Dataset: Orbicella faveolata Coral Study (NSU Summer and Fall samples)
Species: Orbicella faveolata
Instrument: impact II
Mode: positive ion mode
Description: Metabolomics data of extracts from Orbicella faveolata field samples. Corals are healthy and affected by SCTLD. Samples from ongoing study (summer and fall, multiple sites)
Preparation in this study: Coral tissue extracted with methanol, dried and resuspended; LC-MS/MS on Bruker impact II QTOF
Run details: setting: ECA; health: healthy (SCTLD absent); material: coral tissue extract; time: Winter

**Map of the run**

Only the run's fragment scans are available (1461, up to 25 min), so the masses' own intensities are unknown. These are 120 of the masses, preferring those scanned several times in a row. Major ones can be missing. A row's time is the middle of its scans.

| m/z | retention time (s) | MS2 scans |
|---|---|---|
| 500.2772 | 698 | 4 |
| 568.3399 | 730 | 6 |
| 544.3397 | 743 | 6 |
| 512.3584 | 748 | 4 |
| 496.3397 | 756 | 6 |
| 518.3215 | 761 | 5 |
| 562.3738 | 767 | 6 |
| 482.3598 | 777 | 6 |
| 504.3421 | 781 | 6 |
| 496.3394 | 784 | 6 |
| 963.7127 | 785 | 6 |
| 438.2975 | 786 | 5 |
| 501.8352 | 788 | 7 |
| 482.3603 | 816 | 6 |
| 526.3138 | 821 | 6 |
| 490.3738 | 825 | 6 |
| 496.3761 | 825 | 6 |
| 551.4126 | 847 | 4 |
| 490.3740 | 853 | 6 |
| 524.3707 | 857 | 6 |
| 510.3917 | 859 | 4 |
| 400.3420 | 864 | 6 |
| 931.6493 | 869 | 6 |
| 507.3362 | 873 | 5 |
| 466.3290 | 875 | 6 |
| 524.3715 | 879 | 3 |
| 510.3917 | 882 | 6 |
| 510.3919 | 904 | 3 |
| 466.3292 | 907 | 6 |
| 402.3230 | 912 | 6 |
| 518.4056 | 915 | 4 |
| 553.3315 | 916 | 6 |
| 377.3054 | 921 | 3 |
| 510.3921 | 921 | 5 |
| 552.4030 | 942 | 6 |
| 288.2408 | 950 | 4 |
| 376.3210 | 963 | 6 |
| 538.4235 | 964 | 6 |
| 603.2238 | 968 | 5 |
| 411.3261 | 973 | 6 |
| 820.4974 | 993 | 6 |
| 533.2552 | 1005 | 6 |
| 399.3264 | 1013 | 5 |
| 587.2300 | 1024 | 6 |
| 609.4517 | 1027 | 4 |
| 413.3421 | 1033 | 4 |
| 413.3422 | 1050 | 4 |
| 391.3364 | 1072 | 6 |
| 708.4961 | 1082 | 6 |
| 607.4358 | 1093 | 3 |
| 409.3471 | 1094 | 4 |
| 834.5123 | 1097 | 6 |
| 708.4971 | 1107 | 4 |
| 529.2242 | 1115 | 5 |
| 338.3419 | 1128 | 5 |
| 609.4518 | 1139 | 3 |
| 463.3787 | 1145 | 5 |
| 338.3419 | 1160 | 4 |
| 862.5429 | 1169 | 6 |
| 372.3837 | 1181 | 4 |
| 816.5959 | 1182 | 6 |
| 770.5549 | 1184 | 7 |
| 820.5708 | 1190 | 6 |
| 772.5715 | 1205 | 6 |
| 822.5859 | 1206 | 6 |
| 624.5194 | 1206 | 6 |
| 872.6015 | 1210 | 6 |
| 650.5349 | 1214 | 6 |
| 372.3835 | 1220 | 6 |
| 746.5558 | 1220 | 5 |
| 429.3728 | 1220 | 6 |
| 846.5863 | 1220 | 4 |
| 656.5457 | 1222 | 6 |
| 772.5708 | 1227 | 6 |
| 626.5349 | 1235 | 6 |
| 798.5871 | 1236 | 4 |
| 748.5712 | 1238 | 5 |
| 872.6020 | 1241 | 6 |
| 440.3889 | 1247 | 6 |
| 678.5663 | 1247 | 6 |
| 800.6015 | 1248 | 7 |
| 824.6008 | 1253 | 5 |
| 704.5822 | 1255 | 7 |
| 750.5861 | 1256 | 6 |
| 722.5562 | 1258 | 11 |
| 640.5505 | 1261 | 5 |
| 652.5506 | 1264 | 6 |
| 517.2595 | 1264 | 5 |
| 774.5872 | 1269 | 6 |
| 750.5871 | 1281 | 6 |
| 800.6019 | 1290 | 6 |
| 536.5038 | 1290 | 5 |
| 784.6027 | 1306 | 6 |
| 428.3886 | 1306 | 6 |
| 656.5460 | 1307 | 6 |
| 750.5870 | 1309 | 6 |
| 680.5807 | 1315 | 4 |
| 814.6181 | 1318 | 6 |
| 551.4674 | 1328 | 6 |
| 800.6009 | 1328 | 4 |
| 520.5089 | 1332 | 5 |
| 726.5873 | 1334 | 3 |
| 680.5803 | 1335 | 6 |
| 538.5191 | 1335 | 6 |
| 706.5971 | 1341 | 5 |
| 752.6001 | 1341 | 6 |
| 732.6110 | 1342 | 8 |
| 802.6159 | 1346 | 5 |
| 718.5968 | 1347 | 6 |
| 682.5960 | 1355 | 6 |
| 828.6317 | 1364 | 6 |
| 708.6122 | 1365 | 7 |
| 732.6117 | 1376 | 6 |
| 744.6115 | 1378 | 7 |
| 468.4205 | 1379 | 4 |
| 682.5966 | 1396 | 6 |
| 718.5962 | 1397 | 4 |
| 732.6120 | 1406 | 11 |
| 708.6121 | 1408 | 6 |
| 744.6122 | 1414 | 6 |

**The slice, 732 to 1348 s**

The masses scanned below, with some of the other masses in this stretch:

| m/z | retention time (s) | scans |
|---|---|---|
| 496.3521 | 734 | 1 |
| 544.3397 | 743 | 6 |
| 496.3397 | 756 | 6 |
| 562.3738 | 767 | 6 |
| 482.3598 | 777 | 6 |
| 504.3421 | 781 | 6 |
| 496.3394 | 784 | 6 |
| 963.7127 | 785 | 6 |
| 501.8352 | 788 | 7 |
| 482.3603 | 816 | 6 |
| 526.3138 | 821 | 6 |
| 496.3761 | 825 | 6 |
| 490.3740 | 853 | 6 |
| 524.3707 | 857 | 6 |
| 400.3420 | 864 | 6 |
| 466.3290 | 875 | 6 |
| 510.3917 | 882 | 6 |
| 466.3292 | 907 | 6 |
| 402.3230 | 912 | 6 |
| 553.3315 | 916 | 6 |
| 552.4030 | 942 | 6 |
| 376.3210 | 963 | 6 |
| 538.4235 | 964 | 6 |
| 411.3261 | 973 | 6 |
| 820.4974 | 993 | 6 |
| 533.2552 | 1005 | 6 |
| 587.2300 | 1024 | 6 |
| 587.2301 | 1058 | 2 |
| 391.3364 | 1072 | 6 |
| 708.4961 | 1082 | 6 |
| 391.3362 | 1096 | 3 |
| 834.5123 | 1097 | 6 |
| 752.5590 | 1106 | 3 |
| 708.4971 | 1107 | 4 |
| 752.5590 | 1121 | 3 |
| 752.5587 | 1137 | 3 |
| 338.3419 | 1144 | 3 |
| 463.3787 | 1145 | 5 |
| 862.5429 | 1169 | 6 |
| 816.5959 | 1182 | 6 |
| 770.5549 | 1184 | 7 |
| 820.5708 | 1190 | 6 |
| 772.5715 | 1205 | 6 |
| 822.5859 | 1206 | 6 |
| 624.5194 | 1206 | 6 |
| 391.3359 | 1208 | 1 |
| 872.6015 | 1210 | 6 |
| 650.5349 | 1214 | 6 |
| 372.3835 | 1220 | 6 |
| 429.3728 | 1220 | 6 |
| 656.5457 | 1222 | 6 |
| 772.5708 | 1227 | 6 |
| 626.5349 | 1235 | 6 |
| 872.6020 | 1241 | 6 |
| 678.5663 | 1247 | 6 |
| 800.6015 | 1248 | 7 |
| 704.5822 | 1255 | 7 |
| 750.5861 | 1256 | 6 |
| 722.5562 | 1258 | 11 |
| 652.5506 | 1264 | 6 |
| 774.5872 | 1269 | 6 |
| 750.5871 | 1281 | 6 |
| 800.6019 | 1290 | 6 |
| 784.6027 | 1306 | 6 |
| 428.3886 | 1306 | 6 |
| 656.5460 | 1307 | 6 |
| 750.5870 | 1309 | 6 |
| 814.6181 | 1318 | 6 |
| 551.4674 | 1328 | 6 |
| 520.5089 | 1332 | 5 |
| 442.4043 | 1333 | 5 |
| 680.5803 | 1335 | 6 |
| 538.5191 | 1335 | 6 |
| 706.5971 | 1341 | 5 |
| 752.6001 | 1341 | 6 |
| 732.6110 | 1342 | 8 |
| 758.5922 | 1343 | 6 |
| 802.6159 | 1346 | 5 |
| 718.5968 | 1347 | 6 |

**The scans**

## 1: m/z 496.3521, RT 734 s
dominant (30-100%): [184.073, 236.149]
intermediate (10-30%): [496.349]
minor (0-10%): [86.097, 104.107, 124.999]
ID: By mass alone: 104.107 C5H14NO+, 86.097 C5H12N+.

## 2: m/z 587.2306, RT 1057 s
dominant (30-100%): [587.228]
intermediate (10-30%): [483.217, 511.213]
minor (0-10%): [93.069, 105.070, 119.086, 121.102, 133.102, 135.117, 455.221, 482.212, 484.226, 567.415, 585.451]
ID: Ion formula probably C35H31N4O5+. A better scan would help confirm this. Confidence 0.72.
Chance of each structure for C35H30N4O5 [M+H]+:
  C=CC1=C(C)c2cc3[nH]c(c(C=CC(=O)O)c3C)c3c4nc(cc5[nH]c(cc1n2)c(C)c5C=C)C(C)=C4C(=O)C3C(=O)OC, p=0.27
  other, p=0.73
Peak assignments:
  93.069 C7H9+
  105.070 C8H9+
  119.086 C9H11+
  133.102 C10H13+
  135.117 C10H15+
  482.212 C34H28NO2+
  484.226 C34H30NO2+
  511.213 C33H27N4O2+ (C2H4O3 lost)
  587.228 C35H31N4O5+ precursor

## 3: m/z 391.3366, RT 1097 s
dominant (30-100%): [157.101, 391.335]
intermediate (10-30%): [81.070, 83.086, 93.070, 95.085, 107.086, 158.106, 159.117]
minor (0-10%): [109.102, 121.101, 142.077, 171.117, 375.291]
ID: Ion formula probably C29H43+. Confidence 0.51.
Peak assignments:
  81.070 C6H9+
  83.086 C6H11+
  93.070 C7H9+
  95.085 C7H11+
  107.086 C8H11+
  109.102 C8H13+
  121.101 C9H13+
  157.101 C12H13+
  159.117 C12H15+
  171.117 C13H15+
  391.335 C29H43+ precursor

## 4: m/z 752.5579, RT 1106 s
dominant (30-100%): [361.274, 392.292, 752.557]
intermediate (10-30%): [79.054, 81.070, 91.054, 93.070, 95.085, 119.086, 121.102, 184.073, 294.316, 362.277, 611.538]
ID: Ion formula C43H79NO7P+; adduct and structure open. Confidence 1.00.
Peak assignments:
  79.054 C6H7+
  81.070 C6H9+
  91.054 C7H7+
  93.070 C7H9+
  95.085 C7H11+
  119.086 C9H11+
  121.102 C9H13+
  294.316 C20H40N+
  361.274 C23H37O3+
  392.292 C20H43NO4P+
  611.538 C41H71O3+
  752.557 C43H79NO7P+ precursor

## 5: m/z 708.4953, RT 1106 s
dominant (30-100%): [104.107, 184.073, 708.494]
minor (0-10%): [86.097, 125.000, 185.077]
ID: [M+H]+ of PC O-32:6, C40H70NO7P (rule-based lipid annotation).
Peak assignments:
  86.097 C5H12N+
  104.107 C5H14NO+
  125.000 C2H6O4P+
  708.494 C40H71NO7P+ precursor

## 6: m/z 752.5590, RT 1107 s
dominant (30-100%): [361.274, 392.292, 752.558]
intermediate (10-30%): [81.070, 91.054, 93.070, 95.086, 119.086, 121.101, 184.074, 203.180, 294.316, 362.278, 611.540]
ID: Ion formula C43H79NO7P+; adduct and structure open. Confidence 1.00.
Peak assignments:
  81.070 C6H9+
  91.054 C7H7+
  93.070 C7H9+
  95.086 C7H11+
  119.086 C9H11+
  121.101 C9H13+
  203.180 C15H23+
  294.316 C20H40N+
  361.274 C23H37O3+
  392.292 C20H43NO4P+
  611.540 C41H71O3+
  752.558 C43H79NO7P+ precursor

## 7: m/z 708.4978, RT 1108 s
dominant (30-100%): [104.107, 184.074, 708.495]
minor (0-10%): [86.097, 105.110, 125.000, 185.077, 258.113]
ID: Level 3: PC O-32:6 | C40H70NO7P | [M+H]+.
Peak assignments:
  86.097 C5H12N+
  104.107 C5H14NO+
  125.000 C2H6O4P+
  708.495 C40H71NO7P+ precursor

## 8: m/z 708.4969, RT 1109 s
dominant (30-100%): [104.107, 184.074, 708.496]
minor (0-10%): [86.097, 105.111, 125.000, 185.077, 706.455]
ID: Lipid: PC O-32:6 (C40H70NO7P, [M+H]+). Only the total of carbons and double bonds is known.
Peak assignments:
  86.097 C5H12N+
  104.107 C5H14NO+
  125.000 C2H6O4P+
  708.496 C40H71NO7P+ precursor

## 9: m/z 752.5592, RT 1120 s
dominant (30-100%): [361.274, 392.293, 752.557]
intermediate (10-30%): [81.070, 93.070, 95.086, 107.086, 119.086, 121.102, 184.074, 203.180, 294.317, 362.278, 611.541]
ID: Ion formula C43H79NO7P+; adduct and structure open. Confidence 1.00. Class: Glycerophospholipids.
Peak assignments:
  81.070 C6H9+
  93.070 C7H9+
  95.086 C7H11+
  107.086 C8H11+
  119.086 C9H11+
  121.102 C9H13+
  203.180 C15H23+
  294.317 C20H40N+
  361.274 C23H37O3+
  611.541 C41H71O3+
  752.557 C43H79NO7P+ precursor

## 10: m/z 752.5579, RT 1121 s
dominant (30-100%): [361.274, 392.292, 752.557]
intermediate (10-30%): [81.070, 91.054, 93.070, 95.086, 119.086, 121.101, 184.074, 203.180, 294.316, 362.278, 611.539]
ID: Ion formula C43H79NO7P+; adduct and structure open. Confidence 1.00. Class: Glycerophospholipids.
Peak assignments:
  81.070 C6H9+
  91.054 C7H7+
  93.070 C7H9+
  95.086 C7H11+
  119.086 C9H11+
  121.101 C9H13+
  203.180 C15H23+
  294.316 C20H40N+
  361.274 C23H37O3+
  392.292 C20H43NO4P+
  611.539 C41H71O3+
  752.557 C43H79NO7P+ precursor

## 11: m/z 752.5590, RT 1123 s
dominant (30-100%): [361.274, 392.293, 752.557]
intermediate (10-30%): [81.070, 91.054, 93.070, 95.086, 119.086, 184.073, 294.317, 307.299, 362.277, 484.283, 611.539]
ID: Ion formula C43H79NO7P+; adduct and structure open. Confidence 1.00. Class: Glycerophospholipids.
Peak assignments:
  81.070 C6H9+
  91.054 C7H7+
  93.070 C7H9+
  95.086 C7H11+
  119.086 C9H11+
  294.317 C20H40N+
  307.299 C21H39O+
  361.274 C23H37O3+
  484.283 C25H43NO6P+
  611.539 C41H71O3+
  752.557 C43H79NO7P+ precursor

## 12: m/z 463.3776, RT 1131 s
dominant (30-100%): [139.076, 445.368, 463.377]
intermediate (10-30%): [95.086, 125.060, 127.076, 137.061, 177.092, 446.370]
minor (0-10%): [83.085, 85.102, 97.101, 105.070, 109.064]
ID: Ion formula C29H51O4+; adduct and structure open. Confidence 0.99.
Peak assignments:
  83.085 C6H11+
  85.102 C6H13+
  95.086 C7H11+
  97.101 C7H13+
  105.070 C8H9+
  109.064 C7H9O+
  125.060 C7H9O2+
  127.076 C7H11O2+
  139.076 C8H11O2+
  177.092 C11H13O2+
  445.368 C29H49O3+ (H2O lost)
  463.377 C29H51O4+ precursor

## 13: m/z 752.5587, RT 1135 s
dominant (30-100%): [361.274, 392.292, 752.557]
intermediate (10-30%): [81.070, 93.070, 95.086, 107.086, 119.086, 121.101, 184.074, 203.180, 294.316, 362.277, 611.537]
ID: Ion formula C43H79NO7P+; adduct and structure open. Confidence 1.00. Class: Glycerophospholipids.
Peak assignments:
  81.070 C6H9+
  93.070 C7H9+
  95.086 C7H11+
  107.086 C8H11+
  119.086 C9H11+
  121.101 C9H13+
  203.180 C15H23+
  294.316 C20H40N+
  361.274 C23H37O3+
  392.292 C20H43NO4P+
  611.537 C41H71O3+
  752.557 C43H79NO7P+ precursor

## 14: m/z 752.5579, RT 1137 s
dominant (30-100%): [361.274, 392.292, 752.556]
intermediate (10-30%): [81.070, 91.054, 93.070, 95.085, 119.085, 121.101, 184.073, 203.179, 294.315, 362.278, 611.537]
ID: Ion formula C43H79NO7P+; adduct and structure open. Confidence 1.00. Class: Glycerophospholipids.
Peak assignments:
  81.070 C6H9+
  91.054 C7H7+
  93.070 C7H9+
  95.085 C7H11+
  119.085 C9H11+
  121.101 C9H13+
  203.179 C15H23+
  294.315 C20H40N+
  361.274 C23H37O3+
  392.292 C20H43NO4P+
  611.537 C41H71O3+
  752.556 C43H79NO7P+ precursor

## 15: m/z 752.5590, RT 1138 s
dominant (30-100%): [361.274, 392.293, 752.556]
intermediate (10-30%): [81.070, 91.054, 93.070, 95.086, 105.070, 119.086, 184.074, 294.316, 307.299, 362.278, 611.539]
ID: Ion formula C43H79NO7P+; adduct and structure open. Confidence 0.99. Class: Glycerophospholipids.
Peak assignments:
  81.070 C6H9+
  91.054 C7H7+
  93.070 C7H9+
  95.086 C7H11+
  105.070 C8H9+
  119.086 C9H11+
  294.316 C20H40N+
  307.299 C21H39O+
  361.274 C23H37O3+
  611.539 C41H71O3+
  752.556 C43H79NO7P+ precursor

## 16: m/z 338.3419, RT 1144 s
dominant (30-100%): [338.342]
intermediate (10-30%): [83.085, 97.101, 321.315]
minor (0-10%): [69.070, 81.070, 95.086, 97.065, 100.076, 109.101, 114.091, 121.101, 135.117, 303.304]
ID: Lipid FA 22:1 amide (C22H43NO, [M+H]+), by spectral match. Class: fatty acid amide.
Peak assignments:
  81.070 C6H9+
  83.085 C6H11+
  95.086 C7H11+
  97.065 C6H9O+
  97.101 C7H13+
  100.076 C5H10NO+
  109.101 C8H13+
  114.091 C6H12NO+
  121.101 C9H13+
  135.117 C10H15+
  303.304 C22H39+ (H2O + NH3 lost)
  321.315 C22H41O+ (NH3 lost)
  338.342 C22H44NO+ precursor

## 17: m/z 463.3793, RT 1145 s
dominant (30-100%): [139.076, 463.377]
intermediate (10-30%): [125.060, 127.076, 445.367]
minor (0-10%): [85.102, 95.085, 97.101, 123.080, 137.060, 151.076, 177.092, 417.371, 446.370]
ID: Ion formula C29H51O4+; adduct and structure open. Confidence 0.99.
Peak assignments:
  85.102 C6H13+
  95.085 C7H11+
  97.101 C7H13+
  123.080 C8H11O+
  125.060 C7H9O2+
  127.076 C7H11O2+
  137.060 C8H9O2+
  139.076 C8H11O2+
  151.076 C9H11O2+
  177.092 C11H13O2+
  417.371 C28H49O2+ (CH2O2 lost)
  445.367 C29H49O3+ (H2O lost)
  463.377 C29H51O4+ precursor

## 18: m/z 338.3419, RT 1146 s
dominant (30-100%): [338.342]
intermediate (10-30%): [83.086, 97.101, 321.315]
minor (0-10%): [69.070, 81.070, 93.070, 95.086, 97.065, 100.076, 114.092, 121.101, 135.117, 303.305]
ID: Likely formula C22H43NO ([M+H]+, ion C22H44NO+). Confidence 0.97. Class: Fatty Acyls.
Peak assignments:
  69.070 C5H9+
  81.070 C6H9+
  83.086 C6H11+
  93.070 C7H9+
  95.086 C7H11+
  97.065 C6H9O+
  97.101 C7H13+
  100.076 C5H10NO+
  114.092 C6H12NO+
  121.101 C9H13+
  135.117 C10H15+
  303.305 C22H39+ (H2O + NH3 lost)
  321.315 C22H41O+ (NH3 lost)
  338.342 C22H44NO+ precursor

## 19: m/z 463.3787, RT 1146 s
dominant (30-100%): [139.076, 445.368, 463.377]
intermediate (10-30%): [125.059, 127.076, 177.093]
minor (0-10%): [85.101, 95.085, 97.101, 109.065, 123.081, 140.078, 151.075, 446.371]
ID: Ion formula C29H51O4+; adduct and structure open. Confidence 0.99.
Peak assignments:
  85.101 C6H13+
  95.085 C7H11+
  97.101 C7H13+
  109.065 C7H9O+
  123.081 C8H11O+
  125.059 C7H9O2+
  127.076 C7H11O2+
  139.076 C8H11O2+
  151.075 C9H11O2+
  445.368 C29H49O3+ (H2O lost)
  463.377 C29H51O4+ precursor

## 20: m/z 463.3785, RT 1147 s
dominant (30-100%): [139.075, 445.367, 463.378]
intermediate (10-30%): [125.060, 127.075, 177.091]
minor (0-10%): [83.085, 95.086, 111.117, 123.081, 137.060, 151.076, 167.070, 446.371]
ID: Ion formula C29H51O4+; adduct and structure open. Confidence 0.99.
Peak assignments:
  83.085 C6H11+
  95.086 C7H11+
  111.117 C8H15+
  123.081 C8H11O+
  125.060 C7H9O2+
  127.075 C7H11O2+
  137.060 C8H9O2+
  139.075 C8H11O2+
  151.076 C9H11O2+
  167.070 C9H11O3+
  177.091 C11H13O2+
  445.367 C29H49O3+ (H2O lost)
  463.378 C29H51O4+ precursor

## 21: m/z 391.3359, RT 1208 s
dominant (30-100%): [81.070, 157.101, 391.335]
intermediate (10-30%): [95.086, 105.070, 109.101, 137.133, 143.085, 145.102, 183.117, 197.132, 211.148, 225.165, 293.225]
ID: Ion formula probably C29H43+. Confidence 0.76. Class: Steroids and steroid derivatives.
Peak assignments:
  81.070 C6H9+
  95.086 C7H11+
  105.070 C8H9+
  109.101 C8H13+
  137.133 C10H17+
  143.085 C11H11+
  145.102 C11H13+
  157.101 C12H13+
  183.117 C14H15+
  197.132 C15H17+
  211.148 C16H19+
  225.165 C17H21+
  293.225 C22H29+ (C7H14 lost)
  391.335 C29H43+ precursor

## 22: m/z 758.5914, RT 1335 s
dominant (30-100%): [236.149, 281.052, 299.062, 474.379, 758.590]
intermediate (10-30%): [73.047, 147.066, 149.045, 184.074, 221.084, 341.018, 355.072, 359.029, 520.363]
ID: [M+H]+ of DGTS 36:5, C46H79NO7 (rule-based lipid annotation).
Peak assignments:
  147.066 C6H11O4+
  149.045 C5H9O5+
  221.084 C15H11NO+•
  236.149 C10H22NO5+
  281.052 C12H11NO7+•
  474.379 C26H52NO6+
  520.363 C30H50NO6+
  758.590 C46H80NO7+ precursor

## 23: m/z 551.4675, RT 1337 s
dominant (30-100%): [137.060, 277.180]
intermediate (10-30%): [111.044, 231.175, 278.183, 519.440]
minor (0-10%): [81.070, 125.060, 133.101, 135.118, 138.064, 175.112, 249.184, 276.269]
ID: Formula only (level 4): ion C34H63O5+; adduct uncertain.
Peak assignments:
  81.070 C6H9+
  111.044 C6H7O2+
  125.060 C7H9O2+
  133.101 C10H13+
  135.118 C10H15+
  137.060 C8H9O2+
  175.112 C12H15O+
  231.175 C16H23O+
  249.184 C16H25O2+
  277.180 C17H25O3+
  519.440 C33H59O4+ (CH4O lost)

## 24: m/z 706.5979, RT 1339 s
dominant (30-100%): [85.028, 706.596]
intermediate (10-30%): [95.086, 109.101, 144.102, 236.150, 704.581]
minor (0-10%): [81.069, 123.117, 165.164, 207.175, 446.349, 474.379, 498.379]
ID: Ion formula probably C43H80NO6+. Confidence 0.57.
Peak assignments:
  81.069 C6H9+
  85.028 C4H5O2+
  95.086 C7H11+
  109.101 C8H13+
  123.117 C9H15+
  144.102 C7H14NO2+
  165.164 C12H21+
  207.175 C14H23O+
  236.150 C10H22NO5+
  446.349 C24H48NO6+
  474.379 C26H52NO6+
  498.379 C28H52NO6+
  706.596 C43H80NO6+ precursor

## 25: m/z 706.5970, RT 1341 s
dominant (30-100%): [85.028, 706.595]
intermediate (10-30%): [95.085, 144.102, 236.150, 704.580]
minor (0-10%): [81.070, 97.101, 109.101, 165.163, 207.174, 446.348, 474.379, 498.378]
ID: Ion formula probably C43H80NO6+. Confidence 0.57.
Peak assignments:
  81.070 C6H9+
  85.028 C4H5O2+
  95.085 C7H11+
  97.101 C7H13+
  109.101 C8H13+
  144.102 C7H14NO2+
  165.163 C12H21+
  207.174 C14H23O+
  236.150 C10H22NO5+
  446.348 C24H48NO6+
  474.379 C26H52NO6+
  498.378 C28H52NO6+
  706.595 C43H80NO6+ precursor

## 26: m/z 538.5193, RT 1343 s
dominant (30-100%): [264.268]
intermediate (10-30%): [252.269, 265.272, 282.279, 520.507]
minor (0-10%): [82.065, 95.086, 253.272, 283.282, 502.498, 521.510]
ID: Cer 18:1;O2/16:0, C34H67NO3, [M+H]+; ceramide by its class-specific fragments. Double-bond positions are not determined.
Peak assignments:
  252.269 C17H34N+
  264.268 C18H34N+
  282.279 C18H36NO+
  520.507 C34H66NO2+ (H2O lost)

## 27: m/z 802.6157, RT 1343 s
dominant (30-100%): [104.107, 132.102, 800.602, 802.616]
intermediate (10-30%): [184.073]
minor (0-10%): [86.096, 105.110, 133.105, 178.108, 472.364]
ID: Likely formula C48H83NO8 ([M+H]+, ion C48H84NO8+). Confidence 0.96. Class: Glycerolipids.
Peak assignments:
  104.107 C5H14NO+
  132.102 C6H14NO2+
  178.108 C7H16NO4+
  802.616 C48H84NO8+ precursor

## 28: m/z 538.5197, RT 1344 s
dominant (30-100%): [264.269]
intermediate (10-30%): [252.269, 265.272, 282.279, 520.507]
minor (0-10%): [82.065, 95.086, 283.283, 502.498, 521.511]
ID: Fragments are those of a ceramide. Mass fits Cer 18:1;O2/16:0, C34H67NO3, as [M+H]+.
Peak assignments:
  252.269 C17H34N+
  264.269 C18H34N+
  282.279 C18H36NO+
  520.507 C34H66NO2+ (H2O lost)

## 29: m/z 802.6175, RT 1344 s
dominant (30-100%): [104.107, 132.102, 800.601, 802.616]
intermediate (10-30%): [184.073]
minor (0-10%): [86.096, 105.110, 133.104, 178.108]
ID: Likely formula C48H83NO8 ([M+H]+, ion C48H84NO8+). Confidence 0.96.
Peak assignments:
  104.107 C5H14NO+
  132.102 C6H14NO2+
  178.108 C7H16NO4+
  802.616 C48H84NO8+ precursor

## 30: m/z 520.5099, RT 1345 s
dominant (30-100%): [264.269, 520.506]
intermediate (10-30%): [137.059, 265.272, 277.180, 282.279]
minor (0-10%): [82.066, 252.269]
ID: Ion formula C34H66NO2+; adduct and structure open. Confidence 1.00. Class: Sphingolipids.
Peak assignments:
  82.066 C5H8N+
  137.059 C8H9O2+
  252.269 C17H34N+
  264.269 C18H34N+
  282.279 C18H36NO+
  520.506 C34H66NO2+ precursor

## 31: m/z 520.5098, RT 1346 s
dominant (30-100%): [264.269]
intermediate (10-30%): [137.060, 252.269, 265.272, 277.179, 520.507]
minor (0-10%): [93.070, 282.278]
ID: Ion formula C34H66NO2+; adduct and structure open. Confidence 1.00. Class: Sphingolipids.
Peak assignments:
  137.060 C8H9O2+
  252.269 C17H34N+
  264.269 C18H34N+
  282.278 C18H36NO+
  520.507 C34H66NO2+ precursor

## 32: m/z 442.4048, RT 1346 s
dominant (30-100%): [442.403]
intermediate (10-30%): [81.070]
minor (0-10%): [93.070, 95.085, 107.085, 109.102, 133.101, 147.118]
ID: Ion formula probably C30H52NO+. Confidence 0.88.
Peak assignments:
  81.070 C6H9+
  93.070 C7H9+
  95.085 C7H11+
  107.085 C8H11+
  109.102 C8H13+
  133.101 C10H13+
  442.403 C30H52NO+ precursor

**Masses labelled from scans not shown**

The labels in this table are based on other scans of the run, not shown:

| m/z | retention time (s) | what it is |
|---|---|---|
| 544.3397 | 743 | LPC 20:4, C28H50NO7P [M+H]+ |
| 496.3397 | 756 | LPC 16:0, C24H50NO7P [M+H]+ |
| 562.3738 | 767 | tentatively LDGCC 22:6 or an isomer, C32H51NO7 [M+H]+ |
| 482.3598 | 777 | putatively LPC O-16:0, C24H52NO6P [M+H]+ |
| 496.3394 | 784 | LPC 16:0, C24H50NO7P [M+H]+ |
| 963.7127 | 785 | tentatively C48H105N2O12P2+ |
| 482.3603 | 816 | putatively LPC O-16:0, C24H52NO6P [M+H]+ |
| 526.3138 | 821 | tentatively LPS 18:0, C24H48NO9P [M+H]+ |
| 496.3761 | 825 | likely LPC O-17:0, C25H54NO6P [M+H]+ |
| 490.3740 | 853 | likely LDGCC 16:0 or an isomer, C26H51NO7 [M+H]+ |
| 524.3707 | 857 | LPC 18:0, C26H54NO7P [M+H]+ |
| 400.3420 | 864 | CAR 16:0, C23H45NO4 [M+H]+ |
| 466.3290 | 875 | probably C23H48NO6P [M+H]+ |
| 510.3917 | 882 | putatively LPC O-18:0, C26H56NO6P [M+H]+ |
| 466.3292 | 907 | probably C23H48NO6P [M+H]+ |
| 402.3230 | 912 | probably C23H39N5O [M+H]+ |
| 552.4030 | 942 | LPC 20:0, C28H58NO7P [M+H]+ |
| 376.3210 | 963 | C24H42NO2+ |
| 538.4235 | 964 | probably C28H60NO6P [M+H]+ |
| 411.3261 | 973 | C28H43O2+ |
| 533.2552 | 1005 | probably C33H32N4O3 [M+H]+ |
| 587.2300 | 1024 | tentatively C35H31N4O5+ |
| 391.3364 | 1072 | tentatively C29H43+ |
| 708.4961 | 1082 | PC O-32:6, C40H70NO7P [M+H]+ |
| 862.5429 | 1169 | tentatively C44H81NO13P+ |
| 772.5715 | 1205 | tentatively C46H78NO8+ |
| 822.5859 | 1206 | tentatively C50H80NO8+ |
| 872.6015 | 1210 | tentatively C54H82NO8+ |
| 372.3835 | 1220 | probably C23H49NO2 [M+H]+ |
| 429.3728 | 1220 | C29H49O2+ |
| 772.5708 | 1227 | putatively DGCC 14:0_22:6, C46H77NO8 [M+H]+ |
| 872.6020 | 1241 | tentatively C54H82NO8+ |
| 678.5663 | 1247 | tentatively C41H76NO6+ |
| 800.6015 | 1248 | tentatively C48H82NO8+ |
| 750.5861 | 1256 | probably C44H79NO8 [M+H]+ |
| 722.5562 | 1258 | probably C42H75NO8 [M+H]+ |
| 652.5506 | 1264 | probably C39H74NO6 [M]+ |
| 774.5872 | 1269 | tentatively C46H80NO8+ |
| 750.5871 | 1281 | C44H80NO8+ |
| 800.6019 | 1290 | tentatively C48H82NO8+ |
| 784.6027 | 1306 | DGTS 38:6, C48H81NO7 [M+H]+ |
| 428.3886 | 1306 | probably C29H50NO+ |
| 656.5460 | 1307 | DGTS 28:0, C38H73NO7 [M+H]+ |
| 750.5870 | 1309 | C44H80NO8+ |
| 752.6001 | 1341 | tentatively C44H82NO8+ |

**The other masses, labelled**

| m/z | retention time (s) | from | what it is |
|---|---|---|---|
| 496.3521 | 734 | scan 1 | unassigned |
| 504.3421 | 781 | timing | probably [M+Na]+ of the molecule that gives 482.3598 (putatively LPC O-16:0) |
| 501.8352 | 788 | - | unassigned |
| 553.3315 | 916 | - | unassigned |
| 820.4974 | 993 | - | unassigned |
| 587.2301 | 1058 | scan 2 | tentatively C35H31N4O5+ |
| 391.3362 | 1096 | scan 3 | tentatively C29H43+ |
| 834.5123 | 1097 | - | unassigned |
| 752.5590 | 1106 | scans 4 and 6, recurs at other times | C43H79NO7P+ (perhaps background, or a peak's tail) |
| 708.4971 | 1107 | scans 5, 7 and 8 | PC O-32:6, C40H70NO7P [M+H]+ |
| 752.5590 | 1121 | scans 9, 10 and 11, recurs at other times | C43H79NO7P+ (perhaps background, or a peak's tail) |
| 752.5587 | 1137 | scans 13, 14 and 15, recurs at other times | C43H79NO7P+ (perhaps background, or a peak's tail) |
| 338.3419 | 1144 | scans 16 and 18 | putatively FA 22:1 amide, C22H43NO [M+H]+, usually a lab contaminant |
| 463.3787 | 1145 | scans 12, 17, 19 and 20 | C29H51O4+ |
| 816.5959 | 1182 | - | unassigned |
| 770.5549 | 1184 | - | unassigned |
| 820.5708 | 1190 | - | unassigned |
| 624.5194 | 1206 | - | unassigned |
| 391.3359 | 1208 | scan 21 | tentatively C29H43+ |
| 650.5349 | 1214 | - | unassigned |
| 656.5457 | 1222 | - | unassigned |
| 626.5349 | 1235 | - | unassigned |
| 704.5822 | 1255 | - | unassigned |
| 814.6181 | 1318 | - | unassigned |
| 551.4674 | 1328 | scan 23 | C34H63O5+ |
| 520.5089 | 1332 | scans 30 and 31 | C34H66NO2+ |
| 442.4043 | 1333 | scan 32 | tentatively C30H52NO+ |
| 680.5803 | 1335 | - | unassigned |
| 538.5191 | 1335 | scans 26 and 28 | Cer 18:1;O2/16:0, C34H67NO3 [M+H]+ |
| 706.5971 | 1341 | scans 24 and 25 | tentatively C43H80NO6+ |
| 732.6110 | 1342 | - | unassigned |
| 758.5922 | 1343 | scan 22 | DGTS 36:5, C46H79NO7 [M+H]+ |
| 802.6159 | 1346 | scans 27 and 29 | probably C48H83NO8 [M+H]+ |
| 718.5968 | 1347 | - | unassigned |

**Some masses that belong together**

- At 777 s, 2 masses probably come from one molecule, putatively LPC O-16:0 (C24H52NO6P): 482.3598 [M+H]+ and 504.3421 [M+Na]+.